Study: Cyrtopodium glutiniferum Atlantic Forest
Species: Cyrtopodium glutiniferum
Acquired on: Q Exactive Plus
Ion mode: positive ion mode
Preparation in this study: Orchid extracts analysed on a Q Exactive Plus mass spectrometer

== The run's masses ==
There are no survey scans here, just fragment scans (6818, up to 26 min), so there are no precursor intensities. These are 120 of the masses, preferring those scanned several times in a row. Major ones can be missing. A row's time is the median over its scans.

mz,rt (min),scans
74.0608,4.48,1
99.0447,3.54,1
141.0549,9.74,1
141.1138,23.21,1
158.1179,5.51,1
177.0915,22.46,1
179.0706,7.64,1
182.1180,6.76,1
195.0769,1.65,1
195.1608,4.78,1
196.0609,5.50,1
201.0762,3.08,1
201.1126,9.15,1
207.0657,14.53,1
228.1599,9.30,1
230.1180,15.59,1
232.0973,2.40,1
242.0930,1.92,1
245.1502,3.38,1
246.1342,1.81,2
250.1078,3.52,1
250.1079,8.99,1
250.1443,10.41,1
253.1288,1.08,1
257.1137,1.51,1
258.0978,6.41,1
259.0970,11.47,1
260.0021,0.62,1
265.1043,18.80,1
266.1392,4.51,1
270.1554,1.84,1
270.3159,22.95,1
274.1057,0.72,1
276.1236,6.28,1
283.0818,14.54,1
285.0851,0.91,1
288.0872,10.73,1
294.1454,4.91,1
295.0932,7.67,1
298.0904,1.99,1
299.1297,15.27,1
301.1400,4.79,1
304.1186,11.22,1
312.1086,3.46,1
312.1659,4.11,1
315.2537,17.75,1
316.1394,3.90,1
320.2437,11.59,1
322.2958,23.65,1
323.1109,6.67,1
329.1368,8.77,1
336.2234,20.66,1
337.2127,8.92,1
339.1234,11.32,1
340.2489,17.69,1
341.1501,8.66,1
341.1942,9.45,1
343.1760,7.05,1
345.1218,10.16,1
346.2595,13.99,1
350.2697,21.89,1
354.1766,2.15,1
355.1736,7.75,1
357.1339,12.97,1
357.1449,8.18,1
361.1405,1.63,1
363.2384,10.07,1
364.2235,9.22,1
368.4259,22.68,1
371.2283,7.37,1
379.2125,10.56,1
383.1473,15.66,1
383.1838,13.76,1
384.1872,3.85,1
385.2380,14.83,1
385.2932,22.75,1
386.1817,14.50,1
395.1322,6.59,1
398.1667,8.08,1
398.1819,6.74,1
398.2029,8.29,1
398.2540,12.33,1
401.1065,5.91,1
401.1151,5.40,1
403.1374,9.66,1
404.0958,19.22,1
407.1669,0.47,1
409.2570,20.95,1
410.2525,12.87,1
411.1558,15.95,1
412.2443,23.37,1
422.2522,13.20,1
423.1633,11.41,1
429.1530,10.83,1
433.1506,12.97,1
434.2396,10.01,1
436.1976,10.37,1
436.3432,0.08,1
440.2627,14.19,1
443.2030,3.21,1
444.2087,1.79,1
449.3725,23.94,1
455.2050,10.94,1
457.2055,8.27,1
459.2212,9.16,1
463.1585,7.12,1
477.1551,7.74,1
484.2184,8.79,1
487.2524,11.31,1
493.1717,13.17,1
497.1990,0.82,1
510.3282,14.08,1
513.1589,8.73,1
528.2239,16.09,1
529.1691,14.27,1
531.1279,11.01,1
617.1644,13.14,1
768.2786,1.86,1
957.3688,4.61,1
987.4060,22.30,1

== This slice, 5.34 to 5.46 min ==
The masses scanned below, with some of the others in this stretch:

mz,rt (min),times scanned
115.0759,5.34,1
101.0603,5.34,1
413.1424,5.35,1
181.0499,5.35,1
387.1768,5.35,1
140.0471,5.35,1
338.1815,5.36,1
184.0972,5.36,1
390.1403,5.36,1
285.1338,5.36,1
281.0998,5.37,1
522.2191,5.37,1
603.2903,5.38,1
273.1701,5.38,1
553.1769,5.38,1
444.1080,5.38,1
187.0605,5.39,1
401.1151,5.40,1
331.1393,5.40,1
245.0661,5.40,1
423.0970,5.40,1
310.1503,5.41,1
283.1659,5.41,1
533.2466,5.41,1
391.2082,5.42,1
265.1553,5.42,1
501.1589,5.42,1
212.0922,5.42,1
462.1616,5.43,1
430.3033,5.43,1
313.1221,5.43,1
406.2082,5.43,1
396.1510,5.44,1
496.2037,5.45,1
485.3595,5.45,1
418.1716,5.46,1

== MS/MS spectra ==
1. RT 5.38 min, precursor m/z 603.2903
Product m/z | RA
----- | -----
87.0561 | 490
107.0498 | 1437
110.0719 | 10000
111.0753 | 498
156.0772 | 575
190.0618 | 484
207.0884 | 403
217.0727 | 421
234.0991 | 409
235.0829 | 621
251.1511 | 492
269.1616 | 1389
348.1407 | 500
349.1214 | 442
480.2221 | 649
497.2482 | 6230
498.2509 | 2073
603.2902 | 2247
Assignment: Likely formula C27H38N8O8 ([M+H]+, ion C27H39N8O8+). Estimated probability 0.94. Class: Polypeptides.
Peaks:
- 603.2902 C27H39N8O8+ (precursor)
- 497.2482 C20H33N8O7+
- 480.2221 C20H30N7O7+
- 190.0618 C9H8N3O2+
- 156.0772 C6H10N3O2+
- 110.0719 C5H8N3+
- 107.0498 C7H7O+
- 87.0561 C3H7N2O+

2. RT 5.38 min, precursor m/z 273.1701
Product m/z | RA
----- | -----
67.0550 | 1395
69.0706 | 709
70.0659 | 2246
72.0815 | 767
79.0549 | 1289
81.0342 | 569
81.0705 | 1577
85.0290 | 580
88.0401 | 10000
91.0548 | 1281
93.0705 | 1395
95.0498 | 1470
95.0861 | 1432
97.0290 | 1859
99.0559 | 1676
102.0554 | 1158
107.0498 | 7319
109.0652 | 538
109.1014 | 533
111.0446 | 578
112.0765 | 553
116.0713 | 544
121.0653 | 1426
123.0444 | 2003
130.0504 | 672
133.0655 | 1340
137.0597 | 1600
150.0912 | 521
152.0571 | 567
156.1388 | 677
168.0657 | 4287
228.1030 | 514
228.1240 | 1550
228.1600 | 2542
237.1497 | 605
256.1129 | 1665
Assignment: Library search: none. No formula scored well. Low-mass fragments fit 156.1388 C9H18NO+, 112.0765 C6H10NO+, 111.0446 C6H7O2+, 109.1014 C8H13+, 109.0652 C7H9O+, 99.0559 C4H7N2O+, 97.0290 C5H5O2+, 95.0861 C7H11+, 95.0498 C6H7O+, 93.0705 C7H9+, 85.0290 C4H5O2+, 81.0705 C6H9+, 81.0342 C5H5O+, 79.0549 C6H7+, 72.0815 C4H10N+, 70.0659 C4H8N+, 69.0706 C5H9+, 67.0550 C5H7+. Often a marker: 70.0659 (proline immonium); isomers are possible.

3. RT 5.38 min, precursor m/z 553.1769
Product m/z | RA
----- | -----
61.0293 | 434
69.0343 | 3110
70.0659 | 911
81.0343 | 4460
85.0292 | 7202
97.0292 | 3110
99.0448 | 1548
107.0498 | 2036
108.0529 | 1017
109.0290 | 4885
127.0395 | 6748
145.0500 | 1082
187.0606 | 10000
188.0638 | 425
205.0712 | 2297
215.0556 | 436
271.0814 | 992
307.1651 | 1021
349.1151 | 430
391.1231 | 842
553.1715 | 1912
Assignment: Composition C22H33O16+; not identified further. Estimated probability 0.97.
Peaks:
- 349.1151 C14H21O10+
- 215.0556 C9H11O6+
- 205.0712 C8H13O6+
- 187.0606 C8H11O5+
- 145.0500 C6H9O4+
- 127.0395 C6H7O3+
- 109.0290 C6H5O2+
- 107.0498 C7H7O+
- 99.0448 C5H7O2+
- 97.0292 C5H5O2+
- 85.0292 C4H5O2+
- 81.0343 C5H5O+
- 69.0343 C4H5O+
- 61.0293 C2H5O2+

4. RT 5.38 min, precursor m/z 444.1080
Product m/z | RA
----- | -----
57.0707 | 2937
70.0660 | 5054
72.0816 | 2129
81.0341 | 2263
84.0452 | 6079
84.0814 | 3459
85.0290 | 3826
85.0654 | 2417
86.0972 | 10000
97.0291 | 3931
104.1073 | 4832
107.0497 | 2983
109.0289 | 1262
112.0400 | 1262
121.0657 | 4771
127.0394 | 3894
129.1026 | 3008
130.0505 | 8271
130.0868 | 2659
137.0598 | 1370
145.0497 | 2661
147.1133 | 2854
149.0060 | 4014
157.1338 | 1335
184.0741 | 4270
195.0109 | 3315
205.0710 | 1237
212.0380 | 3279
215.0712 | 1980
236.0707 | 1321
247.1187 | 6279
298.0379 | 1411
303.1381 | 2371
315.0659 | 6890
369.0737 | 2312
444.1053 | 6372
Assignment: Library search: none. Ranked ion formulas (unconfirmed): C17H22N3O9S+, score 0.84. The first would be C17H21N3O9S as [M+H]+. Assuming C17H22N3O9S+: fragment formulas: 315.0659 C12H15N2O6S+, 247.1187 C11H19O6+, 236.0707 C7H14N3O4S+, 205.0710 C8H13O6+, 157.1338 C8H17N2O+, 149.0060 C8H5OS+, 147.1133 C6H15N2O2+, 145.0497 C6H9O4+, 137.0598 C8H9O2+, 130.0868 C6H12NO2+, 130.0505 C5H8NO3+, 129.1026 C6H13N2O+, 127.0394 C6H7O3+, 121.0657 C8H9O+, 112.0400 C5H6NO2+, 109.0289 C6H5O2+, 107.0497 C7H7O+, 104.1073 C5H14NO+, 97.0291 C5H5O2+, 86.0972 C5H12N+, 85.0654 C5H9O+, 85.0290 C4H5O2+, 84.0814 C5H10N+, 84.0452 C4H6NO+, 81.0341 C5H5O+, 72.0816 C4H10N+, 70.0660 C4H8N+, 57.0707 C4H9+. Losses from the precursor: C5H7NO3 to 315.0659.

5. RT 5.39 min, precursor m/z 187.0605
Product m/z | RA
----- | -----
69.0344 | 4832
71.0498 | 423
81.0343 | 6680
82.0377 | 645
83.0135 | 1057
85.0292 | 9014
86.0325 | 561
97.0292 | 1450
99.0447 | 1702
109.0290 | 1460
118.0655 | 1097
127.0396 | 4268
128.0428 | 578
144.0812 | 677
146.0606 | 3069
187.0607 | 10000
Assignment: Composition C8H11O5+; not identified further. Estimated probability 1.00.
Possible structures (probability):
- CC(=O)OC1C2OCC(O2)C(O)C1O as [M+H-H2O]+ 15%
- CC(=O)OC1C(O)C2COC(O2)C1O as [M+H-H2O]+ 12%
- CC(=O)OC1C2OCC(O2)C2OC21 as [M+H]+ 3%
- not listed 70%
Peaks:
- 187.0607 C8H11O5+ (precursor)
- 127.0396 C6H7O3+ (C2H4O2 lost)
- 109.0290 C6H5O2+ (C2H6O3 lost)
- 99.0447 C5H7O2+ (C3H4O3 lost)
- 97.0292 C5H5O2+ (C3H6O3 lost)
- 85.0292 C4H5O2+
- 83.0135 C4H3O2+
- 81.0343 C5H5O+
- 71.0498 C4H7O+
- 69.0344 C4H5O+

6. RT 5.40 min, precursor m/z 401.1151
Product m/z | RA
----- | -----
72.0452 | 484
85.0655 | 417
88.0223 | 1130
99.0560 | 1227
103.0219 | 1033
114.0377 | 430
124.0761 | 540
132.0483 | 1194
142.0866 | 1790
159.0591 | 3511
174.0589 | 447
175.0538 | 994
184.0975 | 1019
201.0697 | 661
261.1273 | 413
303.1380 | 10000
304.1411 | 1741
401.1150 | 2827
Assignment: Likely formula C13H25N2O8PS ([M+H]+, ion C13H26N2O8PS+). Estimated probability 0.99. Class: Carboxylic acids and derivatives.
Possible structures for C13H25N2O8PS [M+H]+ (probability):
- S-acetylphosphopantotheine, CC(=O)SCCNC(=O)CCNC(=O)C(O)C(C)(C)COP(=O)(O)O 61%
- not listed 39%
Peaks:
- 401.1150 C13H26N2O8PS+ (precursor)
- 303.1380 C13H23N2O4S+ (H3PO4 lost)
- 201.0697 C8H13N2O2S+
- 184.0975 C9H14NO3+
- 175.0538 C6H11N2O2S+
- 174.0589 C7H12NO2S+
- 159.0591 C6H11N2OS+
- 142.0866 C7H12NO2+
- 132.0483 C5H10NOS+
- 124.0761 C7H10NO+
- 114.0377 C5H8NS+
- 103.0219 C4H7OS+
- 99.0560 C4H7N2O+
- 88.0223 C3H6NS+
- 85.0655 C5H9O+
- 72.0452 C3H6NO+

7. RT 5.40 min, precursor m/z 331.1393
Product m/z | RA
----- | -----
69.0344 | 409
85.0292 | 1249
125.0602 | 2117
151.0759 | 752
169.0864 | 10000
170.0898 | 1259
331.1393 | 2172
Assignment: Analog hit: 2-methyl-3-[(2S,3R,4S,5S,6R)-3,4,5-trihydroxy-6-(hydroxymethyl)oxan-2-yl]oxypyran-4-one | Cc1occc(=O)c1OC1OC(CO)C(O)C(O)C1O | [M+H]+ | delta +42.0470 | +C3H6. So [M+H]+ of C15H22O8. The formula is firmer than the structure.
Peaks:
- 331.1393 C15H23O8+ (precursor)
- 169.0864 C9H13O3+
- 151.0759 C9H11O2+
- 85.0292 C4H5O2+
- 69.0344 C4H5O+

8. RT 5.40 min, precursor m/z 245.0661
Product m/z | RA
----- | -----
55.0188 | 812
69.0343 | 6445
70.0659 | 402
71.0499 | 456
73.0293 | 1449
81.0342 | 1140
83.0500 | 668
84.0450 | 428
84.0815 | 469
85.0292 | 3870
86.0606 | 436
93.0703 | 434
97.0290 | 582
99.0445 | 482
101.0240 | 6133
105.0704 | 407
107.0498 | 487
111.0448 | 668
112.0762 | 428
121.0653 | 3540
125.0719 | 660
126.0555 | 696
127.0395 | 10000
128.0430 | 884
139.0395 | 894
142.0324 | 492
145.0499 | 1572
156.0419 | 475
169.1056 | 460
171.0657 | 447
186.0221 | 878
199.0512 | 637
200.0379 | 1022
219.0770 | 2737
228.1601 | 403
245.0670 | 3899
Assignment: Composition C10H13O7+; not identified further. Estimated probability 0.99.
Possible structures for C10H16O9 [M+H-2H2O]+ (probability):
- O=C(O)CCC(=O)OCC1OC(O)C(O)C(O)C1O 16%
- not listed 84%
Peaks:
- 245.0670 C10H13O7+ (precursor)
- 171.0657 C8H11O4+ (C2H2O3 lost)
- 145.0499 C6H9O4+
- 139.0395 C7H7O3+
- 127.0395 C6H7O3+
- 121.0653 C8H9O+
- 111.0448 C6H7O2+
- 107.0498 C7H7O+
- 105.0704 C8H9+
- 101.0240 C4H5O3+
- 99.0445 C5H7O2+
- 97.0290 C5H5O2+
- 93.0703 C7H9+
- 85.0292 C4H5O2+
- 83.0500 C5H7O+
- 81.0342 C5H5O+
- 73.0293 C3H5O2+
- 71.0499 C4H7O+
- 69.0343 C4H5O+
- 55.0188 C3H3O+

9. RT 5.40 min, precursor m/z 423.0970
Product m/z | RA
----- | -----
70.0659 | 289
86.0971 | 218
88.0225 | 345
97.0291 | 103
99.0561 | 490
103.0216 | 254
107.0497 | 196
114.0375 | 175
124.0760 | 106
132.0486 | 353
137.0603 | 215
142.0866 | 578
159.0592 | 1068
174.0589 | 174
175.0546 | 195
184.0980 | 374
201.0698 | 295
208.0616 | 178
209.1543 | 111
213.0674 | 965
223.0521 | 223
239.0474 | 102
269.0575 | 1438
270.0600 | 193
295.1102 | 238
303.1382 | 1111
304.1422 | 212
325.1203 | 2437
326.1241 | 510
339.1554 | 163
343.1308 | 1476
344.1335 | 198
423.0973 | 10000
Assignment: Elutes with scan 6, and the two masses fit one molecule, C13H25N2O8PS, as [M+H]+ there and [M+Na]+ here. [M+Na]+ of C13H25N2O8PS, probably S-acetylphosphopantotheine, CC(=O)SCCNC(=O)CCNC(=O)C(O)C(C)(C)COP(=O)(O)O. Estimated probability 0.71.
Possible structures for C13H25N2O8PS [M+Na]+ (probability):
- S-acetylphosphopantotheine, CC(=O)SCCNC(=O)CCNC(=O)C(O)C(C)(C)COP(=O)(O)O 71%
- not listed 29%
Peaks:
- 423.0973 C13H25N2NaO8PS+ (precursor)
- 343.1308 C13H24N2NaO5S+ (HPO3 lost)
- 325.1203 C13H22N2NaO4S+ (H3PO4 lost)
- 295.1102 C12H20N2NaO3S+
- 269.0575 C9H14N2NaO4S+
- 209.1543 C13H21O2+
- 208.0616 C10H10NO4+
- 201.0698 C8H13N2O2S+
- 184.0980 C9H14NO3+
- 175.0546 C6H11N2O2S+
- 174.0589 C7H12NO2S+
- 159.0592 C6H11N2OS+
- 142.0866 C7H12NO2+
- 137.0603 C8H9O2+
- 132.0486 C5H10NOS+
- 124.0760 C7H10NO+
- 114.0375 C5H8NS+
- 107.0497 C7H7O+
- 103.0216 C4H7OS+
- 99.0561 C4H7N2O+
- 97.0291 C5H5O2+
- 88.0225 C3H6NS+
- 86.0971 C5H12N+
- 70.0659 C4H8N+

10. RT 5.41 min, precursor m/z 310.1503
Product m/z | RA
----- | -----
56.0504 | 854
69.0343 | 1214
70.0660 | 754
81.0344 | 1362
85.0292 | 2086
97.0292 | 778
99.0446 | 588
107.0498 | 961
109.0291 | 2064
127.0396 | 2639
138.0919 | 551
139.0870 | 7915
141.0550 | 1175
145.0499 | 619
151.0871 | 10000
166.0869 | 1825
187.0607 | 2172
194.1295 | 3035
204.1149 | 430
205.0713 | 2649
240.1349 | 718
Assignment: Composition C12H24NO8+; not identified further. A better scan would help confirm this. Some main peaks are unassigned, so the spectrum may be mixed.

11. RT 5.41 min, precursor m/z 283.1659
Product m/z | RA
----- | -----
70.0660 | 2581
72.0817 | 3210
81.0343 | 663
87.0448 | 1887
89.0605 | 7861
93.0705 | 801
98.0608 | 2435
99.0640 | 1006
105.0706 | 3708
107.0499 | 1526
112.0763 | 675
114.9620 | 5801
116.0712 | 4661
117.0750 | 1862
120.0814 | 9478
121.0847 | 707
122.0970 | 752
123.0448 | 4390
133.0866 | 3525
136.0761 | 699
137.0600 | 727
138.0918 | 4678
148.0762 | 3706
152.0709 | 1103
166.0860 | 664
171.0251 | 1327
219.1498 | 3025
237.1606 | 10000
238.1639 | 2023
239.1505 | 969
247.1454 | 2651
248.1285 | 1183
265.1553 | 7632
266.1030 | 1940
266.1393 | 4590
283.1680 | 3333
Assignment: Likely formula C14H22N2O4 ([M+H]+, ion C14H23N2O4+). Estimated probability 0.75.
Peaks:
- 283.1680 C14H23N2O4+ (precursor)
- 266.1393 C14H20NO4+ (NH3 lost)
- 265.1553 C14H21N2O3+ (H2O lost)
- 248.1285 C14H18NO3+ (H2O + NH3 lost)
- 247.1454 C14H19N2O2+ (2 H2O lost)
- 237.1606 C13H21N2O2+ (CH2O2 lost)
- 219.1498 C13H19N2O+ (CH2O2 + H2O lost)
- 152.0709 C8H10NO2+
- 148.0762 C9H10NO+
- 138.0918 C8H12NO+
- 137.0600 C8H9O2+
- 136.0761 C8H10NO+
- 123.0448 C7H7O2+
- 122.0970 C8H12N+
- 120.0814 C8H10N+
- 116.0712 C5H10NO2+
- 112.0763 C6H10NO+
- 107.0499 C7H7O+
- 105.0706 C8H9+
- 98.0608 C5H8NO+
- 93.0705 C7H9+
- 87.0448 C4H7O2+
- 81.0343 C5H5O+
- 72.0817 C4H10N+
- 70.0660 C4H8N+

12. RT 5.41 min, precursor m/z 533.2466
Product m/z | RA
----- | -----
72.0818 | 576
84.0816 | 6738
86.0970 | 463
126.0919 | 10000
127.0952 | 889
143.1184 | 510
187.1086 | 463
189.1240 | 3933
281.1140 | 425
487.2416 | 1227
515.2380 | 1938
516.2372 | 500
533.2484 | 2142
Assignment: Likely formula C22H36N4O11 ([M+H]+, ion C22H37N4O11+). Estimated probability 0.88. Class: Carboxylic acids and derivatives.
Peaks:
- 533.2484 C22H37N4O11+ (precursor)
- 515.2380 C22H35N4O10+ (H2O lost)
- 487.2416 C21H35N4O9+ (CH2O2 lost)
- 281.1140 C13H17N2O5+
- 189.1240 C8H17N2O3+
- 187.1086 C8H15N2O3+
- 143.1184 C7H15N2O+
- 126.0919 C7H12NO+
- 86.0970 C5H12N+
- 84.0816 C5H10N+
- 72.0818 C4H10N+

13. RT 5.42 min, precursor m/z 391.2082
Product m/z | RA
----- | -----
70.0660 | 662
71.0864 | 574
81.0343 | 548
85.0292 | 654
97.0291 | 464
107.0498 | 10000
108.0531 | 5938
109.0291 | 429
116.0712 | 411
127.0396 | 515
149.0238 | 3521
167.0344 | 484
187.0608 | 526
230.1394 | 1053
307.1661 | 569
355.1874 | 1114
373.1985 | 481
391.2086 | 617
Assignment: Tentative composition C17H31N2O8+. The call may need more than this one scan. Estimated probability 0.75.
Peaks:
- 391.2086 C17H31N2O8+ (precursor)
- 373.1985 C17H29N2O7+ (H2O lost)
- 355.1874 C17H27N2O6+ (2 H2O lost)
- 307.1661 C16H23N2O4+
- 230.1394 C11H20NO4+
- 187.0608 C8H11O5+
- 167.0344 C8H7O4+
- 149.0238 C8H5O3+
- 127.0396 C6H7O3+
- 116.0712 C5H10NO2+
- 109.0291 C6H5O2+
- 107.0498 C7H7O+
- 97.0291 C5H5O2+
- 85.0292 C4H5O2+
- 81.0343 C5H5O+
- 71.0864 C5H11+
- 70.0660 C4H8N+

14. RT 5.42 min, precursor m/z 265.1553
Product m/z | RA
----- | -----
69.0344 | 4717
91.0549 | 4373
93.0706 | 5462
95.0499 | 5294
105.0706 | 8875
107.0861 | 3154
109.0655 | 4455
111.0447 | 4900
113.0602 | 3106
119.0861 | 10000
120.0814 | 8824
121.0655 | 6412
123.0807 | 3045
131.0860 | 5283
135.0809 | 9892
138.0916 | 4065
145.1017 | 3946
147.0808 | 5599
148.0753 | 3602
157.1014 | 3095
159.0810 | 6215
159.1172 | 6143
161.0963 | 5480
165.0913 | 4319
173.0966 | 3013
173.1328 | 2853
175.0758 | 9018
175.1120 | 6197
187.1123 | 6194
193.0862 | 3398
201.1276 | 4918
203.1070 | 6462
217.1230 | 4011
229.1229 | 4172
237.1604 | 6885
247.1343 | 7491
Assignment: Likely formula C14H20N2O3 ([M+H]+, ion C14H21N2O3+). A better scan would help confirm this. Estimated probability 0.78.
Possible structures for C14H20N2O3 [M+H]+ (probability):
- CC(C)C(N)C(=O)OC(=O)C(N)Cc1ccccc1 6%
- CC(C)C(NC(=O)CNCc1ccccc1)C(=O)O 5%
- Phenylalanylvaline, CC(C)C(NC(=O)C(N)Cc1ccccc1)C(=O)O 4%
- not listed 85%
Peaks:
- 237.1604 C13H21N2O2+ (CO lost)
- 203.1070 C13H15O2+ (CH6N2O lost)
- 193.0862 C11H13O3+ (C3H8N2 lost)
- 187.1123 C13H15O+ (CH6N2O2 lost)
- 175.1120 C12H15O+ (C2H6N2O2 lost)
- 175.0758 C11H11O2+ (C3H10N2O lost)
- 173.1328 C13H17+ (CH4N2O3 lost)
- 173.0966 C12H13O+ (C2H8N2O2 lost)
- 165.0913 C10H13O2+
- 161.0963 C11H13O+
- 159.1172 C12H15+
- 159.0810 C11H11O+
- 157.1014 C12H13+
- 147.0808 C10H11O+
- 145.1017 C11H13+
- 138.0916 C8H12NO+
- 135.0809 C9H11O+
- 131.0860 C10H11+
- 123.0807 C8H11O+
- 121.0655 C8H9O+
- 120.0814 C8H10N+
- 119.0861 C9H11+
- 113.0602 C6H9O2+
- 111.0447 C6H7O2+
- 109.0655 C7H9O+
- 107.0861 C8H11+
- 105.0706 C8H9+
- 95.0499 C6H7O+
- 93.0706 C7H9+
- 91.0549 C7H7+
- 69.0344 C4H5O+

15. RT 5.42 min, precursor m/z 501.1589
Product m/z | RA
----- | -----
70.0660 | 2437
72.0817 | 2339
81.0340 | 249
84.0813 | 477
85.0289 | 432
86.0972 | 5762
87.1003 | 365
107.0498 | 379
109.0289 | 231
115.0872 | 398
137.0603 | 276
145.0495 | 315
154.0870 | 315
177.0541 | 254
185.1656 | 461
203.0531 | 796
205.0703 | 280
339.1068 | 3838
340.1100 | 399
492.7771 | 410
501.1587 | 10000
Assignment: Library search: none. No formula scored well. Losses from the precursor: C6H10O5 to 339.1068. Low-mass fragments fit 154.0870 C8H12NO2+, 115.0872 C5H11N2O+, 107.0498 C7H7O+, 86.0972 C5H12N+, 85.0289 C4H5O2+, 84.0813 C5H10N+, 70.0660 C4H8N+. Often a marker: 86.0972 (leucine or isoleucine immonium), 70.0660 (proline immonium); isomers are possible.

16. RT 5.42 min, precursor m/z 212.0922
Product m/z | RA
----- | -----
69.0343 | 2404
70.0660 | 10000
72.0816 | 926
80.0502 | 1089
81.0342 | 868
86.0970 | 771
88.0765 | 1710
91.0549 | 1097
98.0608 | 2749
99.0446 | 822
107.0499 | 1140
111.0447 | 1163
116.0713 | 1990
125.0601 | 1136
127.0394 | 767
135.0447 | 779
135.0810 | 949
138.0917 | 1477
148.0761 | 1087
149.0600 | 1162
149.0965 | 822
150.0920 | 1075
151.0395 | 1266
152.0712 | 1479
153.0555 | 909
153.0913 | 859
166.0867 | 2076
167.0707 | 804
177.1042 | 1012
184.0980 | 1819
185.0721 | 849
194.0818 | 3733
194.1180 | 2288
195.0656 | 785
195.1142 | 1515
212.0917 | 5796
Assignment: Likely formula C10H13NO4 ([M+H]+, ion C10H14NO4+). Estimated probability 0.72.
Peaks:
- 212.0917 C10H14NO4+ (precursor)
- 195.0656 C10H11O4+ (NH3 lost)
- 194.0818 C10H12NO3+ (H2O lost)
- 184.0980 C9H14NO3+ (CO lost)
- 167.0707 C9H11O3+ (CH3NO lost)
- 166.0867 C9H12NO2+ (CH2O2 lost)
- 153.0913 C9H13O2+ (CHNO2 lost)
- 153.0555 C8H9O3+ (C2H5NO lost)
- 152.0712 C8H10NO2+ (C2H4O2 lost)
- 151.0395 C8H7O3+ (C2H7NO lost)
- 150.0920 C9H12NO+ (CH2O3 lost)
- 149.0600 C9H9O2+ (CH5NO2 lost)
- 148.0761 C9H10NO+ (CH2O2 + H2O lost)
- 138.0917 C8H12NO+ (C2H2O3 lost)
- 135.0810 C9H11O+ (CH3NO3 lost)
- 135.0447 C8H7O2+ (C2H7NO2 lost)
- 127.0394 C6H7O3+ (C4H7NO lost)
- 125.0601 C7H9O2+ (C3H5NO2 lost)
- 116.0713 C5H10NO2+ (C5H4O2 lost)
- 111.0447 C6H7O2+
- 107.0499 C7H7O+
- 99.0446 C5H7O2+
- 98.0608 C5H8NO+
- 91.0549 C7H7+
- 88.0765 C4H10NO+
- 81.0342 C5H5O+
- 80.0502 C5H6N+
- 72.0816 C4H10N+
- 70.0660 C4H8N+
- 69.0343 C4H5O+

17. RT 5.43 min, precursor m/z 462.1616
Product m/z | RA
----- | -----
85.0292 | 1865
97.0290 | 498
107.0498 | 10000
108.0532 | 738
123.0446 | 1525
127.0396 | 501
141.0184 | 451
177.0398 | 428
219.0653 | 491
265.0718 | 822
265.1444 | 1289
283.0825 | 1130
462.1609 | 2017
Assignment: Tentative composition C19H28NO12+. Estimated probability 0.53.
Peaks:
- 462.1609 C19H28NO12+ (precursor)
- 283.0825 C13H15O7+
- 265.1444 C15H21O4+
- 265.0718 C13H13O6+
- 177.0398 C6H9O6+
- 141.0184 C6H5O4+
- 127.0396 C6H7O3+
- 123.0446 C7H7O2+
- 107.0498 C7H7O+
- 97.0290 C5H5O2+
- 85.0292 C4H5O2+

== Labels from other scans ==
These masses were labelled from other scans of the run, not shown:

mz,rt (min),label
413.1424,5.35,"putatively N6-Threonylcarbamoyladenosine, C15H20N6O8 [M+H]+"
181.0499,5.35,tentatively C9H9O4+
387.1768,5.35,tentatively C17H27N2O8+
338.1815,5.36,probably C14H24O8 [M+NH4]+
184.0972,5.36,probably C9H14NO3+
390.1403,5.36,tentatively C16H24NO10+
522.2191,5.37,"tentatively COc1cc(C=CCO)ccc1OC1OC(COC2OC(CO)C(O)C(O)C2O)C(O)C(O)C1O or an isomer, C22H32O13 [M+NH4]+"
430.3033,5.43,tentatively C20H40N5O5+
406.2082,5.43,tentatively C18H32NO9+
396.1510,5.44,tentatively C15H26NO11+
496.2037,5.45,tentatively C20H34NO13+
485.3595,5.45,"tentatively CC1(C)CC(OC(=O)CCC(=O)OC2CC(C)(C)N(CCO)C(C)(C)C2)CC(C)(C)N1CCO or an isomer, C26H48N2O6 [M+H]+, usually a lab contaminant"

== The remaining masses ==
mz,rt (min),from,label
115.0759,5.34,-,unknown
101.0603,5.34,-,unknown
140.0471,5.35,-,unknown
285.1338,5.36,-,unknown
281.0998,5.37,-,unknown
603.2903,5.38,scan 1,probably C27H38N8O8 [M+H]+
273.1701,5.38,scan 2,unknown
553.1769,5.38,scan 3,C22H33O16+
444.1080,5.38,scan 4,unknown
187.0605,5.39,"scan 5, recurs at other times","C8H11O5+ (perhaps background, or a peak's tail)"
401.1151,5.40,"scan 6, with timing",probably [M+H]+ of the molecule that gives 423.0970 (likely S-acetylphosphopantotheine)
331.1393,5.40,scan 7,probably C15H22O8 [M+H]+
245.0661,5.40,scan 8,C10H13O7+
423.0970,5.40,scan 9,"likely S-acetylphosphopantotheine, C13H25N2O8PS [M+Na]+"
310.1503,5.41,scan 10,probably C12H24NO8+ (the spectrum may be mixed)
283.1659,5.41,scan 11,probably C14H22N2O4 [M+H]+
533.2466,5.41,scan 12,probably C22H36N4O11 [M+H]+
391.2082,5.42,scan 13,tentatively C17H31N2O8+
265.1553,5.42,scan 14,probably C14H20N2O3 [M+H]+
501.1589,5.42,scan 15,unknown
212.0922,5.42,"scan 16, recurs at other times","probably C10H13NO4 [M+H]+ (perhaps background, or a peak's tail)"
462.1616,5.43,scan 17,tentatively C19H28NO12+
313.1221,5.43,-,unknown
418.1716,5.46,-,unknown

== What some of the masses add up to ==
- At 5.40 min, 2 masses probably come from one molecule, likely S-acetylphosphopantotheine (C13H25N2O8PS): 423.0970 [M+Na]+ and 401.1151 [M+H]+.